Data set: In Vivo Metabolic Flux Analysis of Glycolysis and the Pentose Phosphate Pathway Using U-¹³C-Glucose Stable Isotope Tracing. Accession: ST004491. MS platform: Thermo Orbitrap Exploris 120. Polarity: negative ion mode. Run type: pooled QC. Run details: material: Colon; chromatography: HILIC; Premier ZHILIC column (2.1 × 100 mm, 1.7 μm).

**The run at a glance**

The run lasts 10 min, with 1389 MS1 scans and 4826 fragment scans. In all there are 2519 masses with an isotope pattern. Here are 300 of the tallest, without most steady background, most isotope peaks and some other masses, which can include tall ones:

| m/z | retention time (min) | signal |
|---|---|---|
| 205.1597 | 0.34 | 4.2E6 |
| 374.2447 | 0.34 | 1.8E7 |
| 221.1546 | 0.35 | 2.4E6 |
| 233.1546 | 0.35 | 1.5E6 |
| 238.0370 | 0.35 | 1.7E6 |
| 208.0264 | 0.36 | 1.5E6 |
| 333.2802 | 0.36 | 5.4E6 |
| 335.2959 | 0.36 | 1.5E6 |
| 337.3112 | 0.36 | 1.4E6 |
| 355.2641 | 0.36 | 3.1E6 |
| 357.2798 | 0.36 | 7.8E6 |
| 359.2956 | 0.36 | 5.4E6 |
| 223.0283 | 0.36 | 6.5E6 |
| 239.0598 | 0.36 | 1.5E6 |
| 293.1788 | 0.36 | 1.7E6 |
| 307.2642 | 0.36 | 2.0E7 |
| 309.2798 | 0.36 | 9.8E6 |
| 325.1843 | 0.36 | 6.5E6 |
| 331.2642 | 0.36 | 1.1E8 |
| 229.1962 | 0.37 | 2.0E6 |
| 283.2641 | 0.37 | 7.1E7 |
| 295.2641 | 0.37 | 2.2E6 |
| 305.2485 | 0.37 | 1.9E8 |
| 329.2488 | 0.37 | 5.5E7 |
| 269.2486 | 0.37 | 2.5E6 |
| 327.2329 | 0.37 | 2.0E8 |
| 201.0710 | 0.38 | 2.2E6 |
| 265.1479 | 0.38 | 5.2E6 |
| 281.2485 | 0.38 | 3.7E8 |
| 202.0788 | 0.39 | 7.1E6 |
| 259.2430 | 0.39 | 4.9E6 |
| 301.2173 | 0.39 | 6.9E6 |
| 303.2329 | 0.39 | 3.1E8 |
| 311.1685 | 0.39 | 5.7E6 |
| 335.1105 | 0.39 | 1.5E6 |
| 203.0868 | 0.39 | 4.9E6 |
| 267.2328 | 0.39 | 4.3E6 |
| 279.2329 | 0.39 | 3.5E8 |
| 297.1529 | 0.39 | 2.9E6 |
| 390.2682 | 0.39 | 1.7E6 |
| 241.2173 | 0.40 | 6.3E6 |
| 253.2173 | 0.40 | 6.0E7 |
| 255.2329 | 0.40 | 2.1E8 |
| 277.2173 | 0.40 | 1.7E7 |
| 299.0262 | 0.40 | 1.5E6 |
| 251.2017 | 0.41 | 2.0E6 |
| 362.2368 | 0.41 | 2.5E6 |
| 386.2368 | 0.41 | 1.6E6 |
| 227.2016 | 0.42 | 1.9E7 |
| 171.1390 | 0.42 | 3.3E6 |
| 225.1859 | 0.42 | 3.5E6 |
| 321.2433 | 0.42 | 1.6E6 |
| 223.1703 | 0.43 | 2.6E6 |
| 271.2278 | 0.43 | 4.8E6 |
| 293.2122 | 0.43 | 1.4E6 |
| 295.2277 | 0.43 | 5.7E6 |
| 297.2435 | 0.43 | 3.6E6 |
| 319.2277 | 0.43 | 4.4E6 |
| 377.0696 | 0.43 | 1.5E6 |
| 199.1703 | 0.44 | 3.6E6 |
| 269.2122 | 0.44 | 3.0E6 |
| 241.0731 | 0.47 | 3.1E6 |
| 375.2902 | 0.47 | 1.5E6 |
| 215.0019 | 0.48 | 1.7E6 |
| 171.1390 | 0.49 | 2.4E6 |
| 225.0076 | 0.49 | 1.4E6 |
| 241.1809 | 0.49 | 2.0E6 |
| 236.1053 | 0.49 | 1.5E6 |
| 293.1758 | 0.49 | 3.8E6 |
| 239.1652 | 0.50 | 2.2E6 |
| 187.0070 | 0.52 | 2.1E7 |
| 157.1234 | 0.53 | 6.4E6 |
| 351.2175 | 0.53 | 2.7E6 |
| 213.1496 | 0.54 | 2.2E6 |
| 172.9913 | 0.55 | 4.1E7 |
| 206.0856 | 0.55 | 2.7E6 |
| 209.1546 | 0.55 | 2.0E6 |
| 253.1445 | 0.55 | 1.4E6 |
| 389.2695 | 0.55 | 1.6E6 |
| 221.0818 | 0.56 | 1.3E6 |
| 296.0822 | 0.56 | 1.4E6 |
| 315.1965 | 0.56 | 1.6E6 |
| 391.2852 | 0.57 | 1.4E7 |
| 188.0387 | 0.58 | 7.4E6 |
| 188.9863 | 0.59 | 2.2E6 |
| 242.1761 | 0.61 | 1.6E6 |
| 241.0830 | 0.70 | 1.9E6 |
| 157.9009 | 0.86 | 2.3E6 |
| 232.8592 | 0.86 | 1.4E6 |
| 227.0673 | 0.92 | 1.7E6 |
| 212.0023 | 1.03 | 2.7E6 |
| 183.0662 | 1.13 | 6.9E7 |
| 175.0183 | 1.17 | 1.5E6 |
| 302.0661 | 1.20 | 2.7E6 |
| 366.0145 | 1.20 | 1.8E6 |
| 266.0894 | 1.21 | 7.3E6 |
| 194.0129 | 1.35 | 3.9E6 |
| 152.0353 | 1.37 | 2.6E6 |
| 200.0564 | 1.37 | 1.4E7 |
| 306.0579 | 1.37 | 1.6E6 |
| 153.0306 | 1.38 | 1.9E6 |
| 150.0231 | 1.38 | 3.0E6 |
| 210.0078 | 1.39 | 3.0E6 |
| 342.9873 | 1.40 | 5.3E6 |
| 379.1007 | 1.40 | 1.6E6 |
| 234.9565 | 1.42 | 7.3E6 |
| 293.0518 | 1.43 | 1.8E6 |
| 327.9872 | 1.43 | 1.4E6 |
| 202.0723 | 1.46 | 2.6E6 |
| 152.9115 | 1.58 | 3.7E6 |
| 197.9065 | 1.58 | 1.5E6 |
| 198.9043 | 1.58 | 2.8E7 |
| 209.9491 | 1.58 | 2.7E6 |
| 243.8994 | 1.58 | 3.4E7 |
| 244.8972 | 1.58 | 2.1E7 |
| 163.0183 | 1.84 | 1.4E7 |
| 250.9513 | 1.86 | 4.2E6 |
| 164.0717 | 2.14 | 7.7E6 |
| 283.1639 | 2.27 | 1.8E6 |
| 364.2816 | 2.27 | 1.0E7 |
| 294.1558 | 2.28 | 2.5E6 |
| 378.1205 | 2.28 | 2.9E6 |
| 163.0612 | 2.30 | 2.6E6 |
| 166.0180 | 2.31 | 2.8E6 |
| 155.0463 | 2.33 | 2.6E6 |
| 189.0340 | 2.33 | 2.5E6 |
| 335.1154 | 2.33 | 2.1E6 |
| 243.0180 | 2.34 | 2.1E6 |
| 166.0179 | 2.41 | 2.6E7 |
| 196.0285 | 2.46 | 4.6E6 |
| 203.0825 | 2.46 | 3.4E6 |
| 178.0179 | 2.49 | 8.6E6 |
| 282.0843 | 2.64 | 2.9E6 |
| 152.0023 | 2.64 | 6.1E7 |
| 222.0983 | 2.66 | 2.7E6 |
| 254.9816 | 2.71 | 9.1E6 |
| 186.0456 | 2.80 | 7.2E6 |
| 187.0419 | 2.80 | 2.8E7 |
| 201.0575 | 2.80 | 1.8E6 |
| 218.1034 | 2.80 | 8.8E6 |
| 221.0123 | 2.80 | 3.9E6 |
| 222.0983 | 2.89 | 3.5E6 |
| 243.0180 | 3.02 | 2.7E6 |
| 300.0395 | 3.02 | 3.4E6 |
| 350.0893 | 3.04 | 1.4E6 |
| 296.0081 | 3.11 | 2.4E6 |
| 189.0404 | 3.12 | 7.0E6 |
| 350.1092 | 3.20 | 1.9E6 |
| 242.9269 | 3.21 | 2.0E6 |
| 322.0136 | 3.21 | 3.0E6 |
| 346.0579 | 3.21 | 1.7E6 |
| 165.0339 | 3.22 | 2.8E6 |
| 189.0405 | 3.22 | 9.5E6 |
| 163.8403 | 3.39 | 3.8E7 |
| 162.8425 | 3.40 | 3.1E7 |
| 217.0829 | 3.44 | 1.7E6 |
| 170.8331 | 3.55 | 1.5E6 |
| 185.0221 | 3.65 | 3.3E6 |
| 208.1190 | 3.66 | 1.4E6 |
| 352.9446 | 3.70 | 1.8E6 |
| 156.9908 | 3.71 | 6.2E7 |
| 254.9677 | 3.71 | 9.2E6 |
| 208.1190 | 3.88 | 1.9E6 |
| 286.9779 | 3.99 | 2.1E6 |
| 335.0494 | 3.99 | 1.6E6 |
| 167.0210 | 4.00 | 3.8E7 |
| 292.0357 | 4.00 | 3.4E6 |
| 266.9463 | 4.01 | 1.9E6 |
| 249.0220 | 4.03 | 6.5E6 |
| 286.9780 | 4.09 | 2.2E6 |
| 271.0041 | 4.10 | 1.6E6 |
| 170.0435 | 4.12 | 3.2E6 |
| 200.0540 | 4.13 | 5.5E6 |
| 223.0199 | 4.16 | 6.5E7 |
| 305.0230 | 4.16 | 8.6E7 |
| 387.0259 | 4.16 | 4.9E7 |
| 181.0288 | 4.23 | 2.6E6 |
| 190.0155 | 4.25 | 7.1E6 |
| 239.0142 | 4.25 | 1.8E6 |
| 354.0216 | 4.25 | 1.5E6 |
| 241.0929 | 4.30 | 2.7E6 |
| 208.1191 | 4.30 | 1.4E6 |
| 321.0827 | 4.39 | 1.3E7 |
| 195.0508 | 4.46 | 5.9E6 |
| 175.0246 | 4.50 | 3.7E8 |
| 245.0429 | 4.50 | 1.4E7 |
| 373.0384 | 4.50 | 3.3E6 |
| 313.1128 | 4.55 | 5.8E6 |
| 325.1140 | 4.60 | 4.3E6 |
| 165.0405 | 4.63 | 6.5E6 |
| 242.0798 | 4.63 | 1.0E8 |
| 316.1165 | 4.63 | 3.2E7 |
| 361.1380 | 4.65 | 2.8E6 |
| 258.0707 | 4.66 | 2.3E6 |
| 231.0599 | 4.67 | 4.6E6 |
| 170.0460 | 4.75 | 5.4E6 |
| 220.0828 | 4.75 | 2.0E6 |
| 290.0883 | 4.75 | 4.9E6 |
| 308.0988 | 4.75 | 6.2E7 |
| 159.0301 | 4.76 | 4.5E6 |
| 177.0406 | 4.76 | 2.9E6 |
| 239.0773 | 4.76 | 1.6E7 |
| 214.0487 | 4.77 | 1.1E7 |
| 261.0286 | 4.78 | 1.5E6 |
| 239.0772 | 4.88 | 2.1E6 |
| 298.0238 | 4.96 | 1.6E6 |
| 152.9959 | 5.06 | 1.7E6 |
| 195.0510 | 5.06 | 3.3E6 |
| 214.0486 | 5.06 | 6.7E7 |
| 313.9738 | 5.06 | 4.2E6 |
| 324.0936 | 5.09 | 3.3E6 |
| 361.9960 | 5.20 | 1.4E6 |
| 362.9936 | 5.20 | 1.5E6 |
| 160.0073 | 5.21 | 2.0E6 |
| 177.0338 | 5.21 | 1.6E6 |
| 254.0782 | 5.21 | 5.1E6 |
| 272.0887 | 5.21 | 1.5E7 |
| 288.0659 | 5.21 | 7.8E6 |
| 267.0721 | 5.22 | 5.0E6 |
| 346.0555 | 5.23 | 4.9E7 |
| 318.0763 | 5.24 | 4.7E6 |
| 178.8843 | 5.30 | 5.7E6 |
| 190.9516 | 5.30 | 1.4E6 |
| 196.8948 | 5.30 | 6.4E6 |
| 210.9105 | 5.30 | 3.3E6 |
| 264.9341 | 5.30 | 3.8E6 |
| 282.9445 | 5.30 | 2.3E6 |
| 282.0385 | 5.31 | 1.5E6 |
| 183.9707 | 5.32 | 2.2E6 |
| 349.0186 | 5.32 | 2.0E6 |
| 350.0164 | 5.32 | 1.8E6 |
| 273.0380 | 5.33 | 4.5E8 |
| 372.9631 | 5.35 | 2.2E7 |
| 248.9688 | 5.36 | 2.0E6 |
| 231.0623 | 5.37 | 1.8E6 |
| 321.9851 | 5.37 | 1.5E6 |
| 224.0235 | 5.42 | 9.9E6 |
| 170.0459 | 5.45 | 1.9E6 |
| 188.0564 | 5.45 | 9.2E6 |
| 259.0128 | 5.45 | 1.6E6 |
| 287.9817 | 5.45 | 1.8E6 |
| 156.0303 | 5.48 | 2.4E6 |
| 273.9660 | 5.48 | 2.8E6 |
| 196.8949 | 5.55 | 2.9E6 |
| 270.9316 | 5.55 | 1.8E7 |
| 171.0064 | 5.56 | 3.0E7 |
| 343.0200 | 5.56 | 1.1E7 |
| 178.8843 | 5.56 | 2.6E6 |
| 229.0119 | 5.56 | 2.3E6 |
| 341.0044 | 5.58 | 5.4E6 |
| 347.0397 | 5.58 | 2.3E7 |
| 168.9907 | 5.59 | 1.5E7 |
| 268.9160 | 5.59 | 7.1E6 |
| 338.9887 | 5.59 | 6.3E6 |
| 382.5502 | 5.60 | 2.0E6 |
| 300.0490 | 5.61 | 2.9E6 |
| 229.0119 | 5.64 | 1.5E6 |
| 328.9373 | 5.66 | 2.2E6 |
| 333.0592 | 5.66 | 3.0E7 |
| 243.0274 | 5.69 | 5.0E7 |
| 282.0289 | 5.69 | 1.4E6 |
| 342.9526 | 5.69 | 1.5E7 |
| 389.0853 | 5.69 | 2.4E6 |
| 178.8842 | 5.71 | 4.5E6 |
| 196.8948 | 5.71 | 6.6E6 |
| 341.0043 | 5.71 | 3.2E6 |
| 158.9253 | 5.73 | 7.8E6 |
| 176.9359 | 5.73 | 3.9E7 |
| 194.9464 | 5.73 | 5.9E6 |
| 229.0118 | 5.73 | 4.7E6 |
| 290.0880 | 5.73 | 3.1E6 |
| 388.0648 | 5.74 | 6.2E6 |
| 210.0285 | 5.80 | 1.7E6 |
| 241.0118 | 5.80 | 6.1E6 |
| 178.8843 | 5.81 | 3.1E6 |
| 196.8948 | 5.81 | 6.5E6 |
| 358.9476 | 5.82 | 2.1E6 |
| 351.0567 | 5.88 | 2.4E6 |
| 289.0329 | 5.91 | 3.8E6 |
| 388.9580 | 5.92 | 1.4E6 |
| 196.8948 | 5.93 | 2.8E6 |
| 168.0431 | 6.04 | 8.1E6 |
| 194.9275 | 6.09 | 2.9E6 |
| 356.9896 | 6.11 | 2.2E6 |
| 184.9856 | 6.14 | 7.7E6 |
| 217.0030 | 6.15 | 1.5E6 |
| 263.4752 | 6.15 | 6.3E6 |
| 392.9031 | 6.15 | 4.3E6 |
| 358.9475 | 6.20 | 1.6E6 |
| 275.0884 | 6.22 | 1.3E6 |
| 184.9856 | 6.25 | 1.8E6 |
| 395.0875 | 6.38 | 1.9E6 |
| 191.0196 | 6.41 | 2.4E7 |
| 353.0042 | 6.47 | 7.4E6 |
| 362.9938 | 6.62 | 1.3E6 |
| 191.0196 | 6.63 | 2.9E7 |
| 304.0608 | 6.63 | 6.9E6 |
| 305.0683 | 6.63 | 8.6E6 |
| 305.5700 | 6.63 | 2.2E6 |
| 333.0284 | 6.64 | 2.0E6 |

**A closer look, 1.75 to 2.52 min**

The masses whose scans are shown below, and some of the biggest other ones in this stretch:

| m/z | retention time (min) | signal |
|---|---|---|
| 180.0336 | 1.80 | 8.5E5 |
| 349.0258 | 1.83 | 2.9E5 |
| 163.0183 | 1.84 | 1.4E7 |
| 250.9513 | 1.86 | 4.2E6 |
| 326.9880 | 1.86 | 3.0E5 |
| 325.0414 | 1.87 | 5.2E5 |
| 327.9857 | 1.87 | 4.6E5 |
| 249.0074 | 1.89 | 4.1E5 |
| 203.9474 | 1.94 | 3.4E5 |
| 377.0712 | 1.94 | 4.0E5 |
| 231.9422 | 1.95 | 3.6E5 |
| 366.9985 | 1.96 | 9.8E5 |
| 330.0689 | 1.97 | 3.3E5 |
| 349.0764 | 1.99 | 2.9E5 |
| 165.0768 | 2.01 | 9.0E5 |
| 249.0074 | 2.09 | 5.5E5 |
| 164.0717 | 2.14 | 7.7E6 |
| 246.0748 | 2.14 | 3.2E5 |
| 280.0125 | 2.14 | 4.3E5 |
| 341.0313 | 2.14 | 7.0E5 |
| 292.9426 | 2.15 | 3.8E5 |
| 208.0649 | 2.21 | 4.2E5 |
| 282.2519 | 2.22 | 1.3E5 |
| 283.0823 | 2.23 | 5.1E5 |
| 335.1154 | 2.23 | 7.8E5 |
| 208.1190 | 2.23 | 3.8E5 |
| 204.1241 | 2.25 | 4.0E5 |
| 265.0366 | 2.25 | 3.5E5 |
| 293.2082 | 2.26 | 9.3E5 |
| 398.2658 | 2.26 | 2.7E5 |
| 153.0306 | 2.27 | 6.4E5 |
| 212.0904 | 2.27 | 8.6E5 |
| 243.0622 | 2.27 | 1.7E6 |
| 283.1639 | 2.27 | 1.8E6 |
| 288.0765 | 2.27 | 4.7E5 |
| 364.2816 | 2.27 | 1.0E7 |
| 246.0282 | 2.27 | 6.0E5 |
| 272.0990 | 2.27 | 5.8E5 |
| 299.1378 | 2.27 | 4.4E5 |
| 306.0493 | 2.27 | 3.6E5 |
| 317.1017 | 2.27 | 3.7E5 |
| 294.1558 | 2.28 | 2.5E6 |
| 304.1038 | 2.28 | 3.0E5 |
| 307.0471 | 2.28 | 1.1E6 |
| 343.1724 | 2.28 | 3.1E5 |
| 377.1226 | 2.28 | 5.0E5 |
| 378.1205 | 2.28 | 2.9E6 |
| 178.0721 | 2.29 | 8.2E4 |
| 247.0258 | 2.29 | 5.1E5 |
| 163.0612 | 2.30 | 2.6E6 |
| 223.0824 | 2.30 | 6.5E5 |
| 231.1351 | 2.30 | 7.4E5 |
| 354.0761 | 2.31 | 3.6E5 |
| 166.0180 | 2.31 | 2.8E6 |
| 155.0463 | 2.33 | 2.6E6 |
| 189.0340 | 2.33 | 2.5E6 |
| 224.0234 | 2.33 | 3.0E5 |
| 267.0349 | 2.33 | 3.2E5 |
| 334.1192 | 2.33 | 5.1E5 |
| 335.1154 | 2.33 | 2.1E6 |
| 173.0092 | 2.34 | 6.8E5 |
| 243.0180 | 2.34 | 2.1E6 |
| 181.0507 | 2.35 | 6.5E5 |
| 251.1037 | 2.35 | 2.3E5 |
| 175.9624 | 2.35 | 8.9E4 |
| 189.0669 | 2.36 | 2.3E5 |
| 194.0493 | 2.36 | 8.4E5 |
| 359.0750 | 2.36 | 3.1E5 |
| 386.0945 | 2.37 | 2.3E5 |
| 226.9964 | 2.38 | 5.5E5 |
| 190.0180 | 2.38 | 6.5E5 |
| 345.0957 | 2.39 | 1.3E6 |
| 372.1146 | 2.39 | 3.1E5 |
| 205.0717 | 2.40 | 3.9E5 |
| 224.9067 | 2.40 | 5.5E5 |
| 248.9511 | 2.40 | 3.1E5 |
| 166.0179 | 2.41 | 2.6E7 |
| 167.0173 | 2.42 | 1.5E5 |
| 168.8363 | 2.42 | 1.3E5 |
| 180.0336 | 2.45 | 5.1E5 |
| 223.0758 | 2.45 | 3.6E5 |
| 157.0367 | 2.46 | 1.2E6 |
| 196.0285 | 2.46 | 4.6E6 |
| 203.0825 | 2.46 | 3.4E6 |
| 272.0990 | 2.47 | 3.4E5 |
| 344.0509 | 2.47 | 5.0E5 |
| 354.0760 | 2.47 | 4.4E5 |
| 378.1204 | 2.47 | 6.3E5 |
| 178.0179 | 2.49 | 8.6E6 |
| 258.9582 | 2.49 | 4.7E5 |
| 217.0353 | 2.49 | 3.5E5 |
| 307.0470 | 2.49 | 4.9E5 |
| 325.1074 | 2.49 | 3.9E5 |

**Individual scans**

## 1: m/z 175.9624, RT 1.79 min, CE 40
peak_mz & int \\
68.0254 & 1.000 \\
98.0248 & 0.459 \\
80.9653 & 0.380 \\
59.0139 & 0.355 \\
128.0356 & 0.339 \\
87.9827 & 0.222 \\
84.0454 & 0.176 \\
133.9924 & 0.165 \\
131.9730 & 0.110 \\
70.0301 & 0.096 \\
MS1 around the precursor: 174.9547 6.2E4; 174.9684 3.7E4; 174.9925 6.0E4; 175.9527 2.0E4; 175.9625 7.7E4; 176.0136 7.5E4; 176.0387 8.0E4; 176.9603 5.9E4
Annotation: No annotation. The spectrum may be mixed.

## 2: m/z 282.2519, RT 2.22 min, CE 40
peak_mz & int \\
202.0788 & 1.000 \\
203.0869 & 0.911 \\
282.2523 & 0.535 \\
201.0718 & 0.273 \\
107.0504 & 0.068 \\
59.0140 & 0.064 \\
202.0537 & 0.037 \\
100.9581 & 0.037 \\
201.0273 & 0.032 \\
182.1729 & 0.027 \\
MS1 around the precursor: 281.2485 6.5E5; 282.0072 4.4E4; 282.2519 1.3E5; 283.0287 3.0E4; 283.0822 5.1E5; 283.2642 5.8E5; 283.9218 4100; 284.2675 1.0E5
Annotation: Composition C18H33O2-; not identified further. What was isolated is the M+1 isotope of that ion.

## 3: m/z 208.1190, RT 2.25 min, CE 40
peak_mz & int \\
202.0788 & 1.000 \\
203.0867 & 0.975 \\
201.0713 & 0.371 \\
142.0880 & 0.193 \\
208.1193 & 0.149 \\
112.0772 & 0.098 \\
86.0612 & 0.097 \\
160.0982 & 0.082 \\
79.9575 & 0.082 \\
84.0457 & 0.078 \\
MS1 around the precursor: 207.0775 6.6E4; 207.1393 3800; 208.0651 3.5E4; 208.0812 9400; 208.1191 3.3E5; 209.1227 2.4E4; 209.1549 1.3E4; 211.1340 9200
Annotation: Tentative composition C8H18NO5-. Some main peaks are unassigned, so the spectrum may be mixed.

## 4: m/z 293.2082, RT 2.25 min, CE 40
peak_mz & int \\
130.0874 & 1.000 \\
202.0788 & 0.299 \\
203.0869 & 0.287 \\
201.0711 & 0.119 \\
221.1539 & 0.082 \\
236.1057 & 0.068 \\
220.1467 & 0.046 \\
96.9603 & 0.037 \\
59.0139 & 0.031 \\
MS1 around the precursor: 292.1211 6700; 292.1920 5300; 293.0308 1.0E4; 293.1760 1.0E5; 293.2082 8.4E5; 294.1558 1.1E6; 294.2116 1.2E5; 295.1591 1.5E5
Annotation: Low-mass fragments fit 130.0874 C6H12NO2-. Tentative formulas, best first: C13H29N2O5- 0.32.

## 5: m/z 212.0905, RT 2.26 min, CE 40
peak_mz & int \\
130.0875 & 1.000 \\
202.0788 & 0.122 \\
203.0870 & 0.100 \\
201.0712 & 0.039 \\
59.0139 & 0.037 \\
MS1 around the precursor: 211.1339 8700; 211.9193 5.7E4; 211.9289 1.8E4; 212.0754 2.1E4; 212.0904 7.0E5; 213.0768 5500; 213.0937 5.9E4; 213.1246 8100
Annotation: Tentative composition C10H14NO4-. Estimated probability 0.65.
Peak formulas, by exact mass: 130.0875 C6H12NO2- (C4H2O2 lost)

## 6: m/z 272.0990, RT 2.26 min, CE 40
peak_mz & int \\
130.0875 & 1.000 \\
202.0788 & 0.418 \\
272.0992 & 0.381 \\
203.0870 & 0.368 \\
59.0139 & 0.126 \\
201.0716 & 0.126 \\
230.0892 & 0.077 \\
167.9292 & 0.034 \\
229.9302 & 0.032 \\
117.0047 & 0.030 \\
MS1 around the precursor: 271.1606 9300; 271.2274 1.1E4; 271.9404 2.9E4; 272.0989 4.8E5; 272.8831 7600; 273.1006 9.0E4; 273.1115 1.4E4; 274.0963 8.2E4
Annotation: Low-mass fragments fit 59.0139 C2H3O2-.

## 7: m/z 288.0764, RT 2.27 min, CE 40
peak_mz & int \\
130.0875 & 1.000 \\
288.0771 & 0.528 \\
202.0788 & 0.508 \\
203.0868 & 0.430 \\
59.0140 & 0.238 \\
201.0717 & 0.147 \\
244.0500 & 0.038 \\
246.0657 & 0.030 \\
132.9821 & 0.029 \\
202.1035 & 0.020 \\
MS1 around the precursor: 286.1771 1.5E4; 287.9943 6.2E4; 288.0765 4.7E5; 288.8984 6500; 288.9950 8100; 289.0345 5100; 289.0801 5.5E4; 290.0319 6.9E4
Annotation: Low-mass fragments fit 130.0875 C6H12NO2-, 59.0140 C2H3O2-.

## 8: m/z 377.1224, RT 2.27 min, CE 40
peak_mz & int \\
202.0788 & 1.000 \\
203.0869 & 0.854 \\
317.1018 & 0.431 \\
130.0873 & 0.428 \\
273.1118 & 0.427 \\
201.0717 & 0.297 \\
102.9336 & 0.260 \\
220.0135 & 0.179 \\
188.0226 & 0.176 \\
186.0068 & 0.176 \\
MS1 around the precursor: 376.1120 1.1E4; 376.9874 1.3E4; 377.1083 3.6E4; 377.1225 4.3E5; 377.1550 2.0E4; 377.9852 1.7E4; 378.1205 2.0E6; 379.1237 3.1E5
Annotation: Precursor loses C2H4O2 to 317.1018. Low-mass fragments fit 130.0873 C6H12NO2-.

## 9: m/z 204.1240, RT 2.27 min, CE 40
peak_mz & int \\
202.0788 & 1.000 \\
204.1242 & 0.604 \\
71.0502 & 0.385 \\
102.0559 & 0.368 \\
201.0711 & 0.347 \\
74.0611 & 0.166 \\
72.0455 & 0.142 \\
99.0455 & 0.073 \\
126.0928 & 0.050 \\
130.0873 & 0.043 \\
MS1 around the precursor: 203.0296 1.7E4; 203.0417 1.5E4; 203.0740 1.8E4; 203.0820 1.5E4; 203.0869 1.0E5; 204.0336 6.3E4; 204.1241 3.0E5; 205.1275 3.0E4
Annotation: Composition C9H18NO4-; not identified further.

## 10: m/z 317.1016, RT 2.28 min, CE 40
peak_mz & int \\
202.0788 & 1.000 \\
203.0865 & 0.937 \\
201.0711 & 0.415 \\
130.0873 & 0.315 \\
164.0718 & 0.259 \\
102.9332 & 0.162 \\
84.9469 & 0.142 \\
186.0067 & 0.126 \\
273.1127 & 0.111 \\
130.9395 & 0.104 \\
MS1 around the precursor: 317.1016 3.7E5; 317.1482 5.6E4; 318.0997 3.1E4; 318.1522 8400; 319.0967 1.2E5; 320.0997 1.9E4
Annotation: Precursor loses CO2 to 273.1127. Low-mass fragments fit 130.0873 C6H12NO2-.

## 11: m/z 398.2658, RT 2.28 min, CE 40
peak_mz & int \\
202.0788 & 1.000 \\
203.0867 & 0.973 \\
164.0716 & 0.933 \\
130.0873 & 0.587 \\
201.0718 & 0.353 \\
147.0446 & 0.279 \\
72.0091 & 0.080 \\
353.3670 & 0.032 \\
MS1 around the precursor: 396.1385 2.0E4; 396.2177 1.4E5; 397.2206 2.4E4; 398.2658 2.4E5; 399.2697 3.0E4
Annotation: Low-mass fragments fit 130.0873 C6H12NO2-, 72.0091 C2H2NO2-.

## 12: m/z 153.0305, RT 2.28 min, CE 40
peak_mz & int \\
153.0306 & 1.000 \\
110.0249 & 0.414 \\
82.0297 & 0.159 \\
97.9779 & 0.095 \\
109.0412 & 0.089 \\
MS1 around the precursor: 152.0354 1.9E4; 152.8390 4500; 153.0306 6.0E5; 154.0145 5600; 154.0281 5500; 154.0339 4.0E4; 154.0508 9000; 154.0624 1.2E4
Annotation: Likely formula C6H6N2O3 ([M-H]-, ion C6H5N2O3-). Estimated probability 0.99.
Peak formulas, by exact mass: 82.0297 C4H4NO- (C2HNO2 lost) | 109.0412 C5H5N2O- (CO2 lost) | 110.0249 C5H4NO2- (HNCO lost) | 153.0306 precursor

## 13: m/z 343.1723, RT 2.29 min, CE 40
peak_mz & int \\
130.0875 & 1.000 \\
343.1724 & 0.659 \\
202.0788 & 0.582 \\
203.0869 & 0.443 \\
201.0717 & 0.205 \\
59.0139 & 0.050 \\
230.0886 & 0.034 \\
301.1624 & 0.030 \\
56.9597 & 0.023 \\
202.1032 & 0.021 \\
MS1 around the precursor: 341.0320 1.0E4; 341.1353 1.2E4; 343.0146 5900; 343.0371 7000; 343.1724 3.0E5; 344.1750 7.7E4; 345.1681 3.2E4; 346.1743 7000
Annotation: Low-mass fragments fit 130.0875 C6H12NO2-, 59.0139 C2H3O2-.

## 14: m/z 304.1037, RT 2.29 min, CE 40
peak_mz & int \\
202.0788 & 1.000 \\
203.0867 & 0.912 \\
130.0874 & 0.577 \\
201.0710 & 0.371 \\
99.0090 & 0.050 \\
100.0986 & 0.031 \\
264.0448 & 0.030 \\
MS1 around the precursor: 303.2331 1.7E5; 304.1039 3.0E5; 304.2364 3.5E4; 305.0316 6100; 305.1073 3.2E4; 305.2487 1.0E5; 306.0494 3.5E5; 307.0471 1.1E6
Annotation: Low-mass fragments fit 130.0874 C6H12NO2-, 99.0090 C4H3O3-.

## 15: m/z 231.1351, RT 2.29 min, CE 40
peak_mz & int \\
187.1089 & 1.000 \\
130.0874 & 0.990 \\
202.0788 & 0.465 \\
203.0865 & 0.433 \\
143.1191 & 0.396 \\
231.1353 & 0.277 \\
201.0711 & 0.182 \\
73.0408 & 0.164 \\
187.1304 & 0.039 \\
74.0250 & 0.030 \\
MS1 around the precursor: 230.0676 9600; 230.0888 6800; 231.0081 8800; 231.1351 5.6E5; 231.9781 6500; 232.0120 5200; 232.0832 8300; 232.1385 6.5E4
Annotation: Likely formula C10H20N2O4 ([M-H]-, ion C10H19N2O4-). Estimated probability 0.96. Class: Carboxylic acids and derivatives.
Peak formulas, by exact mass: 73.0408 C2H5N2O- | 130.0874 C6H12NO2- | 143.1191 C7H15N2O- (C3H4O3 lost) | 187.1089 C8H15N2O3- (C2H4O lost) | 231.1353 precursor

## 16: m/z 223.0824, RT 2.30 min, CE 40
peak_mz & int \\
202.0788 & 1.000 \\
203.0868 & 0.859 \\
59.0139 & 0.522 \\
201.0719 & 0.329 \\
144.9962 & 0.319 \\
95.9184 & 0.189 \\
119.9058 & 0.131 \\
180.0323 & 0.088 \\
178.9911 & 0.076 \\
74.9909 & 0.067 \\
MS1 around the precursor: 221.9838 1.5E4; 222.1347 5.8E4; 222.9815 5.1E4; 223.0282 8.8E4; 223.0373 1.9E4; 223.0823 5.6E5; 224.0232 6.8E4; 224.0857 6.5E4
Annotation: Composition C8H15O7-; not identified further. This ion alone may not settle the call. Some main peaks are unassigned, so the spectrum may be mixed.

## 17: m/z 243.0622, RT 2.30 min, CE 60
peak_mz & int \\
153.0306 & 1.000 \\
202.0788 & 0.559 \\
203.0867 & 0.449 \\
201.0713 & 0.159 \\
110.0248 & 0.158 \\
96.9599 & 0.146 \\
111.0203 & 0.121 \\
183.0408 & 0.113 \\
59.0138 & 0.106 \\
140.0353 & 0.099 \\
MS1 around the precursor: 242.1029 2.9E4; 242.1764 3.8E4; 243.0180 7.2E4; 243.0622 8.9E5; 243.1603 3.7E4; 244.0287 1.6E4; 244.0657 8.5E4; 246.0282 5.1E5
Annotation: Composition C9H11N2O6-; not identified further. Estimated probability 1.00.
Peak formulas, by exact mass: 59.0138 C2H3O2- | 110.0248 C5H4NO2- | 111.0203 C4H3N2O2- | 140.0353 C6H6NO3- | 153.0306 C6H5N2O3- (C3H6O3 lost) | 183.0408 C7H7N2O4- (C2H4O2 lost)

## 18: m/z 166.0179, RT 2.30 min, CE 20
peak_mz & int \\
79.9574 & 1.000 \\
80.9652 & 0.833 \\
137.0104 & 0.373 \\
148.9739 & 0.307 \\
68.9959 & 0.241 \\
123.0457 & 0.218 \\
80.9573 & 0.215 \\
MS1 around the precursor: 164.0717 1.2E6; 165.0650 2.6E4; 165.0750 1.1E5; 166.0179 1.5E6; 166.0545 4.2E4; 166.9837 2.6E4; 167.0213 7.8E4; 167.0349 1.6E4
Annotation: Likely formula C4H9NO4S ([M-H]-, ion C4H8NO4S-). Estimated probability 0.97.
Peak formulas, by exact mass: 80.9652 HO3S- (C4H7NO lost)
Structure candidates for C4H9NO4S [M-H]-, most likely first: N-Acetyltaurine, CC(=O)NCCS(=O)(=O)O 0.35 | 3-amino-4-oxobutane-1-sulfonic acid, NC(C=O)CCS(=O)(=O)O 0.04 | 2-(2-oxoethylamino)ethanesulfonic acid, O=CCNCCS(=O)(=O)O 0.03 | not listed 0.58

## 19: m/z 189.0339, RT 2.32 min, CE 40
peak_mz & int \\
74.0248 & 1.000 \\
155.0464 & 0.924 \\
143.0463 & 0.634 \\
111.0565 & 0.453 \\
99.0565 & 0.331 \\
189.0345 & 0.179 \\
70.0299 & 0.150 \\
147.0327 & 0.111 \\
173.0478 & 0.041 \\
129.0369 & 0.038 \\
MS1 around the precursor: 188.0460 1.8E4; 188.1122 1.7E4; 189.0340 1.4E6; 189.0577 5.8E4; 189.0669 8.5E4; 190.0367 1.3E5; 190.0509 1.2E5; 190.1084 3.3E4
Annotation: Likely formula C6H10N2O3S ([M-H]-, ion C6H9N2O3S-). Estimated probability 0.99. Class: Carboxylic acids and derivatives.
Peak formulas, by exact mass: 70.0299 C3H4NO- | 74.0248 C2H4NO2- | 99.0565 C4H7N2O- (C2H2O2S lost) | 111.0565 C5H7N2O- (CH2O2S lost) | 143.0463 C5H7N2O3- (CH2S lost) | 155.0464 C6H7N2O3- (H2S lost) | 189.0345 precursor
Structure candidates for C6H10N2O3S [M-H]-, most likely first: 2-[[(4R)-1,3-thiazolidine-4-carbonyl]amino]acetic acid, O=C(O)CNC(=O)C1CSCN1 (in silico) 0.23 | not listed 0.77

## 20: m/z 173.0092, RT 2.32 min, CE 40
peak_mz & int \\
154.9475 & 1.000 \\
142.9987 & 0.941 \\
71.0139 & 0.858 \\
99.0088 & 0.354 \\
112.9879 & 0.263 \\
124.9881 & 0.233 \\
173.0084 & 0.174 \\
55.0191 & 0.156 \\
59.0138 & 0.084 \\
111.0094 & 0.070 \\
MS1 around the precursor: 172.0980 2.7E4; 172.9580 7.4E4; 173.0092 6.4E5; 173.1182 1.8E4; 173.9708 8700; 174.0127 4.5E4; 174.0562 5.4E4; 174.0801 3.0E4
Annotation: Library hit: Dehydroascorbic acid; C6H6O6; [M-H]-; O=C1OC(C(O)CO)C(=O)C1=O.
Peak formulas, by exact mass: 55.0191 C3H3O- | 59.0138 C2H3O2- acetate or sugar cross-ring ion | 71.0139 C3H3O2- | 99.0088 C4H3O3- (C2H2O3 lost) | 111.0094 C5H3O3- (CH2O3 lost) | 112.9879 C4HO4- (piece *C1OC(=O)C(=O)C1=O) | 142.9987 C5H3O5- (CH2O lost) | 173.0084 precursor

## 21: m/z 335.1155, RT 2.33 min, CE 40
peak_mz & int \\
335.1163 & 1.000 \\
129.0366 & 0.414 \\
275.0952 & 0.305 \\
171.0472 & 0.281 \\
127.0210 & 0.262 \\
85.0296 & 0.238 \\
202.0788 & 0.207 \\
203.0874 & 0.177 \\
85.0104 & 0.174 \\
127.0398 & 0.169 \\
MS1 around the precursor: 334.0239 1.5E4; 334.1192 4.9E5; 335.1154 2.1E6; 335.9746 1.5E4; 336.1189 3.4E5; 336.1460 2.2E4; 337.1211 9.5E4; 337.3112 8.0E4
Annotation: Precursor loses C2H4O2 to 275.0952. Low-mass fragments fit 127.0398 C6H7O3-, 85.0296 C4H5O2-.

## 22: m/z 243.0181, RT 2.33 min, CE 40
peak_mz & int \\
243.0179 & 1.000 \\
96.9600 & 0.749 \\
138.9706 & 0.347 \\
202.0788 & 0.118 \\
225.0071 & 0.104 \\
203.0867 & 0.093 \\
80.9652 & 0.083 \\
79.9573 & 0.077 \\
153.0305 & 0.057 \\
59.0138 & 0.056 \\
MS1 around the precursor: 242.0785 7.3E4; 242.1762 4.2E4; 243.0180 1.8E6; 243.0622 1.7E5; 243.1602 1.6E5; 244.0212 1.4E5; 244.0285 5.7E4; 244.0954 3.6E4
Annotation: Likely formula C6H12O8S ([M-H]-, ion C6H11O8S-). Estimated probability 0.97.
Peak formulas, by exact mass: 59.0138 C2H3O2- | 80.9652 HO3S- | 96.9600 HO4S- | 138.9706 C2H3O5S- | 225.0071 C6H9O7S- (H2O lost) | 243.0179 precursor
Structure candidates for C6H12O8S [M-H]-, most likely first: CC1OC(O)C(OS(=O)(=O)O)C(O)C1O (in silico) 0.05 | 2,3,4,5-tetrahydroxy-6-methyloxane-2-sulfonic acid, CC1OC(O)(S(=O)(=O)O)C(O)C(O)C1O 0.05 | CC(O)C(O)C(O)C(C=O)OS(=O)(=O)O (in silico) 0.03 | not listed 0.87

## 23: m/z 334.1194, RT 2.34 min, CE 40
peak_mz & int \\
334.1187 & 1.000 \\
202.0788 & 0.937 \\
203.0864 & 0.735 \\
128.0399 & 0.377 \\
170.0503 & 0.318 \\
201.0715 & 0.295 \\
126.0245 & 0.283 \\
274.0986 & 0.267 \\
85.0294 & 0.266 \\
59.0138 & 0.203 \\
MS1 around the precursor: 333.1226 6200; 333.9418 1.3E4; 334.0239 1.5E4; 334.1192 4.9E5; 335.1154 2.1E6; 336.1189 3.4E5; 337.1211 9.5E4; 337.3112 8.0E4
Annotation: Precursor loses C2H4O2 to 274.0986. Low-mass fragments fit 85.0294 C4H5O2-, 59.0138 C2H3O2-.

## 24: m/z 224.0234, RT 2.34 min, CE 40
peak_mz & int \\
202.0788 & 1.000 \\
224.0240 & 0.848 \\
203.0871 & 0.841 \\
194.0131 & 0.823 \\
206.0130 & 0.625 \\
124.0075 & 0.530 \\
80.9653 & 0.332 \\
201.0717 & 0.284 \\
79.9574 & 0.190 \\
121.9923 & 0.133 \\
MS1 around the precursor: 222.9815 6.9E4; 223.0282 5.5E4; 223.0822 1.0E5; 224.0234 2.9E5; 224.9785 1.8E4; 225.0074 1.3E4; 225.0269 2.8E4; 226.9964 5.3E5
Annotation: Likely formula C5H9NO4S ([M+HCOO]-, ion C6H10NO6S-). This ion alone may not settle the call. Estimated probability 0.85.
Peak formulas, by exact mass: 80.9653 HO3S- | 121.9923 C2H4NO3S- | 124.0075 C2H6NO3S- | 194.0131 C5H8NO5S- (CH2O lost) | 206.0130 C6H8NO5S- (H2O lost) | 224.0240 precursor

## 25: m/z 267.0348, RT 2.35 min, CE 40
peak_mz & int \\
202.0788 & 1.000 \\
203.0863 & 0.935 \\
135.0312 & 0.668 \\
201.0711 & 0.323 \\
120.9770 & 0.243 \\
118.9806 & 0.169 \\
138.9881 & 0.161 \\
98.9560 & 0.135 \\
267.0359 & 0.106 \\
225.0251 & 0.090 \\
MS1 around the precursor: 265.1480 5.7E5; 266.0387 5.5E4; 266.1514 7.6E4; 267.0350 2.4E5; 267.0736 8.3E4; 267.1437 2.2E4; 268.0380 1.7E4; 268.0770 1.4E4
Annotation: Precursor loses C6H10O4 to 120.9770. Low-mass fragments fit 135.0312 C5H3N4O-.

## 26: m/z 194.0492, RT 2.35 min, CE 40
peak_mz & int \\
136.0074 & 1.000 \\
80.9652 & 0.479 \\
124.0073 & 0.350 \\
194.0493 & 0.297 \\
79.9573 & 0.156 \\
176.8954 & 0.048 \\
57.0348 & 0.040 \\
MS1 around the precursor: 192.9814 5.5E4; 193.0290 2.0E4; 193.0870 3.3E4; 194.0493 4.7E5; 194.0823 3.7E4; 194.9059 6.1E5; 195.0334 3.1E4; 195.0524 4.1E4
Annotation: Likely formula C6H13NO4S ([M-H]-, ion C6H12NO4S-). Estimated probability 1.00. Class: Organic sulfonic acids and derivatives.
Peak formulas, by exact mass: 80.9652 HO3S- | 124.0073 C2H6NO3S- (C4H6O lost) | 136.0074 C3H6NO3S- (C3H6O lost) | 194.0493 precursor
Structure candidates for C6H13NO4S [M-H]-, most likely first: CC(=O)CCNCCS(=O)(=O)O (in silico) 0.23 | not listed 0.77

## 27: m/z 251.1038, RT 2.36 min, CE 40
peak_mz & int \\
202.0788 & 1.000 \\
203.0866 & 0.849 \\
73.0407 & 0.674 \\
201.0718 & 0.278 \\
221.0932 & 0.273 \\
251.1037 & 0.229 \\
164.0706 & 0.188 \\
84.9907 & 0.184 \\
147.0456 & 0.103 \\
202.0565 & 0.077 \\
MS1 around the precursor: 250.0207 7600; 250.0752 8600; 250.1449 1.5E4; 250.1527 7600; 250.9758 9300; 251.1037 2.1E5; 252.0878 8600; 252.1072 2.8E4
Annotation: Precursor loses CH2O to 221.0932. Low-mass fragments fit 73.0407 C2H5N2O-.

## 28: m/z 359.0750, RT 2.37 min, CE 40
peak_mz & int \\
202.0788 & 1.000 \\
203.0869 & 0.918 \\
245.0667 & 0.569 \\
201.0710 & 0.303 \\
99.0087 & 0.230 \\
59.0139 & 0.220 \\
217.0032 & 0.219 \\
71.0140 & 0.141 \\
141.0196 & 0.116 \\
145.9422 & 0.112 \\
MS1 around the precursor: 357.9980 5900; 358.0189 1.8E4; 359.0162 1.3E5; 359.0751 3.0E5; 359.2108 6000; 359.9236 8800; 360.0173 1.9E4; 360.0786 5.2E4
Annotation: Low-mass fragments fit 141.0196 C6H5O4-, 99.0087 C4H3O3-, 71.0140 C3H3O2-, 59.0139 C2H3O2-.

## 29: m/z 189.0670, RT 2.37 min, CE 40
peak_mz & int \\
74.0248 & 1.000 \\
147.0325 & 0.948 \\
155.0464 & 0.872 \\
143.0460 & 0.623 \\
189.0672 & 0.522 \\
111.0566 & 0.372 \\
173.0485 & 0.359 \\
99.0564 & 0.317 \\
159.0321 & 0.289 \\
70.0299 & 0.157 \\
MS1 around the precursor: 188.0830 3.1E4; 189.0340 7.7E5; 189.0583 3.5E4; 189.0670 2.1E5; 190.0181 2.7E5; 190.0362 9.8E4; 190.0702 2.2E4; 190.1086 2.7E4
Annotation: Tentative composition C10H9N2O2-. Estimated probability 0.84. The spectrum may be mixed.
Peak formulas, by exact mass: 70.0299 C3H4NO- | 74.0248 C2H4NO2- | 147.0325 C8H5NO2-• | 159.0321 C9H5NO2-• | 173.0485 C10H7NO2-• | 189.0672 precursor

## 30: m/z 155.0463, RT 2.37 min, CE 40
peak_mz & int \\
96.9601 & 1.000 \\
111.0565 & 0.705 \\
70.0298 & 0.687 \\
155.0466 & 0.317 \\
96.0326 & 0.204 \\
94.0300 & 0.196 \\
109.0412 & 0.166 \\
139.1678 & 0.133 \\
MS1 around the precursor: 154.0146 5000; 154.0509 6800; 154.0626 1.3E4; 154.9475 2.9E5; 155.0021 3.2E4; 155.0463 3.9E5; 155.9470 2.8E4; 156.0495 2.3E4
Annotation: Comes out with scan 19, whose fragments include this mass, so it may be a piece formed before the scan. Without that clue: Composition C6H7N2O3-; not identified further. Estimated probability 1.00.
Peak formulas, by exact mass: 70.0298 C3H4NO- (C3H3NO2 lost) | 94.0300 C5H4NO- (CH3NO2 lost) | 96.0326 C4H4N2O-• | 109.0412 C5H5N2O- (CH2O2 lost) | 111.0565 C5H7N2O- (CO2 lost) | 155.0466 precursor

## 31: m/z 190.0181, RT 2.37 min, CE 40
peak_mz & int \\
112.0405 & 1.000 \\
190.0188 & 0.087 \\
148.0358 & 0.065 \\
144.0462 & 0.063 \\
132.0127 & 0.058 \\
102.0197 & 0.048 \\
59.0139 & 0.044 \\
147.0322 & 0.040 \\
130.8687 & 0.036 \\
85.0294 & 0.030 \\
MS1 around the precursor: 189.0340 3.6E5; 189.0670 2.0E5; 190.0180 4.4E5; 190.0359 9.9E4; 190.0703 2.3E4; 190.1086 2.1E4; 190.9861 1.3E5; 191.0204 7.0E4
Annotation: Likely formula C6H9NO4S ([M-H]-, ion C6H8NO4S-). Estimated probability 0.78. Class: Carboxylic acids and derivatives.
Peak formulas, by exact mass: 59.0139 C2H3O2- | 102.0197 C3H4NO3- (C3H4OS lost) | 112.0405 C5H6NO2- (CH2O2S lost) | 132.0127 C4H6NO2S- (C2H2O2 lost) | 190.0188 precursor
Structure candidates for C6H9NO4S [M-H]-, most likely first: 2-[3-oxo-2-(sulfanyloxyamino)cyclobutyl]acetic acid, O=C(O)CC1CC(=O)C1NOS 0.05 | 2-(2-oxopropanoylamino)-3-sulfanylpropanoic acid, CC(=O)C(=O)NC(CS)C(=O)O (in silico) 0.05 | 4-formamido-5-oxo-5-sulfanylpentanoic acid, O=CNC(CCC(=O)O)C(=O)S 0.05 | not listed 0.85

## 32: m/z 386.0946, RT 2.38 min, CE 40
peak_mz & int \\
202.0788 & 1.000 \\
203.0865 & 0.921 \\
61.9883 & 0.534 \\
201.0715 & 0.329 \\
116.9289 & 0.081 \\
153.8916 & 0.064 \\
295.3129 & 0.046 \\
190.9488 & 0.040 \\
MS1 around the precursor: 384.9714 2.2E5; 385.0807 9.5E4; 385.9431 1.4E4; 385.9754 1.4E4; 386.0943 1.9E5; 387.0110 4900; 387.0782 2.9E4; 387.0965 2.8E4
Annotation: Precursor loses C12H20O10 to 61.9883. Tentative formulas, best first: C15H21N3O5PS- 0.29.

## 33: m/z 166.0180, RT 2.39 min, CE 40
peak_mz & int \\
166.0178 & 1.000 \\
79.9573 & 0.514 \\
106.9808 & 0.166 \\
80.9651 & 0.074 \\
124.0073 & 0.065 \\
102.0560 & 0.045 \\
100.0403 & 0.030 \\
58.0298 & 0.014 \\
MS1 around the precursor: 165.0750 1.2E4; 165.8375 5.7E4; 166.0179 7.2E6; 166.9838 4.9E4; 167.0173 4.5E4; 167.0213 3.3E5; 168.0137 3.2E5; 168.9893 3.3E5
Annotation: [M-H]- of C4H9NO4S, probably N-Acetyltaurine, CC(=O)NCCS(=O)(=O)O. Estimated probability 0.74. Class: Organic sulfonic acids and derivatives.
Peak formulas, by exact mass: 80.9651 HO3S- (C4H7NO lost) | 100.0403 C4H6NO2- (H2O2S lost) | 102.0560 C4H8NO2- (O2S lost) | 106.9808 C2H3O3S- (C2H5NO lost) | 124.0073 C2H6NO3S- taurine | 166.0178 precursor
Structure candidates for C4H9NO4S [M-H]-, most likely first: N-Acetyltaurine, CC(=O)NCCS(=O)(=O)O 0.74 | not listed 0.26

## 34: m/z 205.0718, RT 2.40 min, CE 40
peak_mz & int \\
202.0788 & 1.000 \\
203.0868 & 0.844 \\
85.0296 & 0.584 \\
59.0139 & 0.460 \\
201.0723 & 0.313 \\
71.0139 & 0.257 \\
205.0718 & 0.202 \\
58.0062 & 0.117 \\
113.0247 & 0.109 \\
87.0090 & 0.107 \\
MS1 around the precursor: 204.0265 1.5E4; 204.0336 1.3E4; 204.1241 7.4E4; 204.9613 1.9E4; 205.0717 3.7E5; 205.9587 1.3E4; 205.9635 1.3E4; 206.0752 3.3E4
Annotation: Tentative composition C8H13O6-. This ion alone may not settle the call. Some main peaks are unassigned, so the spectrum may be mixed.

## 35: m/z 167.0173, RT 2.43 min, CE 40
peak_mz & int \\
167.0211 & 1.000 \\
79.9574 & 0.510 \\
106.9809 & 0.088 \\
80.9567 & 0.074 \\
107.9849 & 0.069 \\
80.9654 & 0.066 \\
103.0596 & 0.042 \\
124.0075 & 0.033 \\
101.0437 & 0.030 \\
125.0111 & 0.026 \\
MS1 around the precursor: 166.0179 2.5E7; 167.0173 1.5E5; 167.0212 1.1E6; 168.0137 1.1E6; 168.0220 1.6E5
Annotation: Likely inorganic or metal-containing ion. Estimated probability 0.65. The spectrum may be mixed.

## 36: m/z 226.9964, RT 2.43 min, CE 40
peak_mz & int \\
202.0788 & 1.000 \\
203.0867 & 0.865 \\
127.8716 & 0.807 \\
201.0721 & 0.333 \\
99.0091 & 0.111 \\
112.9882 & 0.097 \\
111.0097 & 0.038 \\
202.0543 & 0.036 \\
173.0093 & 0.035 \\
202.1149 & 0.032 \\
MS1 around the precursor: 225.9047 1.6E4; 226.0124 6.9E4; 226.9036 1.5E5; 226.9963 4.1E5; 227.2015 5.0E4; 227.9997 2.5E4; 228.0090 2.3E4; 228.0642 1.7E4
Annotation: Tentative composition C6H8ClO7-. This ion alone may not settle the call. Some main peaks are unassigned, so the spectrum may be mixed.

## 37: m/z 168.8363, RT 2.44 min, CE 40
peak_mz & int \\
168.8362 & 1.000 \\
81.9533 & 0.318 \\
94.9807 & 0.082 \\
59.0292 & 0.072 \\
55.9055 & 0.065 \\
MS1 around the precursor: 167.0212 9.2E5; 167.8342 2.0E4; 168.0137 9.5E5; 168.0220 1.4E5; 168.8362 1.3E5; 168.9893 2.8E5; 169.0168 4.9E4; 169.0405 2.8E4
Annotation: Likely inorganic or metal-containing ion. Estimated probability 0.65. The spectrum may be mixed.

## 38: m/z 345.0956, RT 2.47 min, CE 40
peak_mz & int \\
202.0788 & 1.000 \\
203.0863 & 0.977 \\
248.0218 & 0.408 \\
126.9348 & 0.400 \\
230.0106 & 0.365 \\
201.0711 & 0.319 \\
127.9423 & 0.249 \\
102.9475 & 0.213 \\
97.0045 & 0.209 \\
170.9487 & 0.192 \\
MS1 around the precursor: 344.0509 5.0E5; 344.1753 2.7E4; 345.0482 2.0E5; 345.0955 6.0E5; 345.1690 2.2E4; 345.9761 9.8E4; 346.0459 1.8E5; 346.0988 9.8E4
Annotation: Unassigned.

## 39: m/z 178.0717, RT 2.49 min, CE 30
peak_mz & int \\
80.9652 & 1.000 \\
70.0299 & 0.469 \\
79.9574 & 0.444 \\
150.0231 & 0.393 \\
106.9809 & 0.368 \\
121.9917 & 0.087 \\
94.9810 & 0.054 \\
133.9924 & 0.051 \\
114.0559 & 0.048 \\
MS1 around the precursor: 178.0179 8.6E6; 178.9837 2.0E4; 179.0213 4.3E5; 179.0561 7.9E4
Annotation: Composition C6H12NO5-; not identified further. This scan alone may not settle the call. The spectrum may be mixed.

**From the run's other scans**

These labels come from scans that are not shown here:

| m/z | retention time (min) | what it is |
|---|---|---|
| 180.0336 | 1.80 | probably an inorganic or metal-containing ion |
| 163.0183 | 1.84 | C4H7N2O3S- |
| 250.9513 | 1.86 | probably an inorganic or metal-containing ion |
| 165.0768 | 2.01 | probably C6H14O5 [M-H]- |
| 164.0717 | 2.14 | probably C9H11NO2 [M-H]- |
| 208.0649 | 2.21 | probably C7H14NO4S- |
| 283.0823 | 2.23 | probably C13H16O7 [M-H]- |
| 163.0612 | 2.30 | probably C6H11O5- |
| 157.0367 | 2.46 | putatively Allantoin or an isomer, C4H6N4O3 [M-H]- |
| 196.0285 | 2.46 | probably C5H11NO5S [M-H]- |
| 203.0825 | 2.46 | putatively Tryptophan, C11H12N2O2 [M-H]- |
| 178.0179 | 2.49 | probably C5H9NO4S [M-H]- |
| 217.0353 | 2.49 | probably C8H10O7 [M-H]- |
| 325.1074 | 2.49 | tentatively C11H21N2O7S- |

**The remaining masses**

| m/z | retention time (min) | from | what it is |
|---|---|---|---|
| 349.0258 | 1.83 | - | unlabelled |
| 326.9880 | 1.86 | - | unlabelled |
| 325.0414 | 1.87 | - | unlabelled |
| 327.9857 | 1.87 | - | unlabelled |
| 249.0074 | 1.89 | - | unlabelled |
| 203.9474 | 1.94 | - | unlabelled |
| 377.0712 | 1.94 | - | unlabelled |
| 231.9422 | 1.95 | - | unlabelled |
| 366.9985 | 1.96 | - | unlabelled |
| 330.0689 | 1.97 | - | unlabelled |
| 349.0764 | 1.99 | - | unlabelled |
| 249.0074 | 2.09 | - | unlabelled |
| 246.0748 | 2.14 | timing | probably [M-H+CH3COONa]- of the molecule that gives 164.0717 (C9H11NO2) |
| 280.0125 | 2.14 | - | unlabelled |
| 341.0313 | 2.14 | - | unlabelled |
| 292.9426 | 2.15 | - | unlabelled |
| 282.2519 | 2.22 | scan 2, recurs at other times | perhaps an isotope peak of C18H33O2- (perhaps background, or a peak's tail) |
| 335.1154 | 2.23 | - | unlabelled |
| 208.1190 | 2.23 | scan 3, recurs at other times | tentatively C8H18NO5- (the spectrum may be mixed) (perhaps background, or a peak's tail) |
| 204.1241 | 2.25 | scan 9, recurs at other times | probably C9H18NO4- (perhaps background, or a peak's tail) |
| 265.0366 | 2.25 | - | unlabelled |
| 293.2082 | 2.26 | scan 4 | unlabelled |
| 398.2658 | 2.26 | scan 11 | unlabelled |
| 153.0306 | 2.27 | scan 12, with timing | C6H5N2O3-, probably an in-source fragment of the molecule that gives 243.0622 (C9H11N2O6-) |
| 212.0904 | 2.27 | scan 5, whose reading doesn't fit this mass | unlabelled |
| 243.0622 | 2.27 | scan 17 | C9H11N2O6- |
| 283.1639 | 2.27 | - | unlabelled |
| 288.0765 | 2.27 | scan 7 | unlabelled |
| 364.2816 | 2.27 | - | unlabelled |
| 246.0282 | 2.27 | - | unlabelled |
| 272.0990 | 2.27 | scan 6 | unlabelled |
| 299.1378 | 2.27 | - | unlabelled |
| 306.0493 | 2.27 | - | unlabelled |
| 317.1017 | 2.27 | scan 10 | unlabelled |
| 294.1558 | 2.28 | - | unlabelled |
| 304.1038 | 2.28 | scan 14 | unlabelled |
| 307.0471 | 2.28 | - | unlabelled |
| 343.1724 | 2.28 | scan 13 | unlabelled |
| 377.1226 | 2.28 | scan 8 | unlabelled |
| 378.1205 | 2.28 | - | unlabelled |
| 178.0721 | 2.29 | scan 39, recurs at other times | probably C6H12NO5- (the spectrum may be mixed) (perhaps background, or a peak's tail) |
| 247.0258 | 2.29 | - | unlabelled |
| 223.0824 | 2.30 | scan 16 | probably C8H15O7- (the spectrum may be mixed) |
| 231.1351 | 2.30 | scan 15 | probably C10H20N2O4 [M-H]- |
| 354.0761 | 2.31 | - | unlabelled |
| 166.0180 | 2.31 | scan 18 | probably C4H9NO4S [M-H]- |
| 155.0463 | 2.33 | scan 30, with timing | C6H7N2O3-, probably an in-source fragment of the molecule that gives 189.0340 (C6H10N2O3S) |
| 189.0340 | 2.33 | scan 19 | probably C6H10N2O3S [M-H]- |
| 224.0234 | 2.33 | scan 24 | probably C5H9NO4S [M+HCOO]- |
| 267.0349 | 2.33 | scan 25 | unlabelled |
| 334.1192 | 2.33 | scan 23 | unlabelled |
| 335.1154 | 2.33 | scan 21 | unlabelled |
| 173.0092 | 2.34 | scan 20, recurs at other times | putatively Dehydroascorbic acid, C6H6O6 [M-H]- (perhaps background, or a peak's tail) |
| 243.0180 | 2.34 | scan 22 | probably C6H12O8S [M-H]- |
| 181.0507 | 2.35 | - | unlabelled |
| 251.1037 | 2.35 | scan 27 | unlabelled |
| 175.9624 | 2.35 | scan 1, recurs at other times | unlabelled (perhaps background, or a peak's tail) |
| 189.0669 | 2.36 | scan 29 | tentatively C10H9N2O2- (the spectrum may be mixed) |
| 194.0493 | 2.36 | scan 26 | probably C6H13NO4S [M-H]- |
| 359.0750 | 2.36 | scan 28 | unlabelled |
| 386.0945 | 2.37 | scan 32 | unlabelled |
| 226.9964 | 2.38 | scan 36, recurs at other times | tentatively C6H8ClO7- (the spectrum may be mixed) (perhaps background, or a peak's tail) |
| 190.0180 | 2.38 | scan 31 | probably C6H9NO4S [M-H]- |
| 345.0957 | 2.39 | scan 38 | unlabelled |
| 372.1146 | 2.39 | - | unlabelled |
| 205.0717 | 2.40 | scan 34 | tentatively C8H13O6- (the spectrum may be mixed) |
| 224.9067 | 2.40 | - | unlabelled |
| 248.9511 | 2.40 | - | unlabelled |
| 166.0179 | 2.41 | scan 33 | likely N-Acetyltaurine, C4H9NO4S [M-H]- |
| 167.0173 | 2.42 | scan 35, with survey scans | probably an isotope peak of 166.0179 |
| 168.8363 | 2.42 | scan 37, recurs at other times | probably an inorganic or metal-containing ion (perhaps background, or a peak's tail) |
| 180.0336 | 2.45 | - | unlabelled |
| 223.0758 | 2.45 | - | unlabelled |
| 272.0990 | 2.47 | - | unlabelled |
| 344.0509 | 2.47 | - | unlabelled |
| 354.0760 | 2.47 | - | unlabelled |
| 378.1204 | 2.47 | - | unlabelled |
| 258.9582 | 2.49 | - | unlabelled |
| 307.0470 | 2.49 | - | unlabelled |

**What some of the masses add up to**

- At 2.14 min, 2 masses probably come from one molecule, C9H11NO2: 164.0717 [M-H]- and 246.0748 [M-H+CH3COONa]-.
- At 2.33 min, 2 masses probably come from one molecule, C6H10N2O3S: 189.0340 [M-H]- and 155.0463 fragment.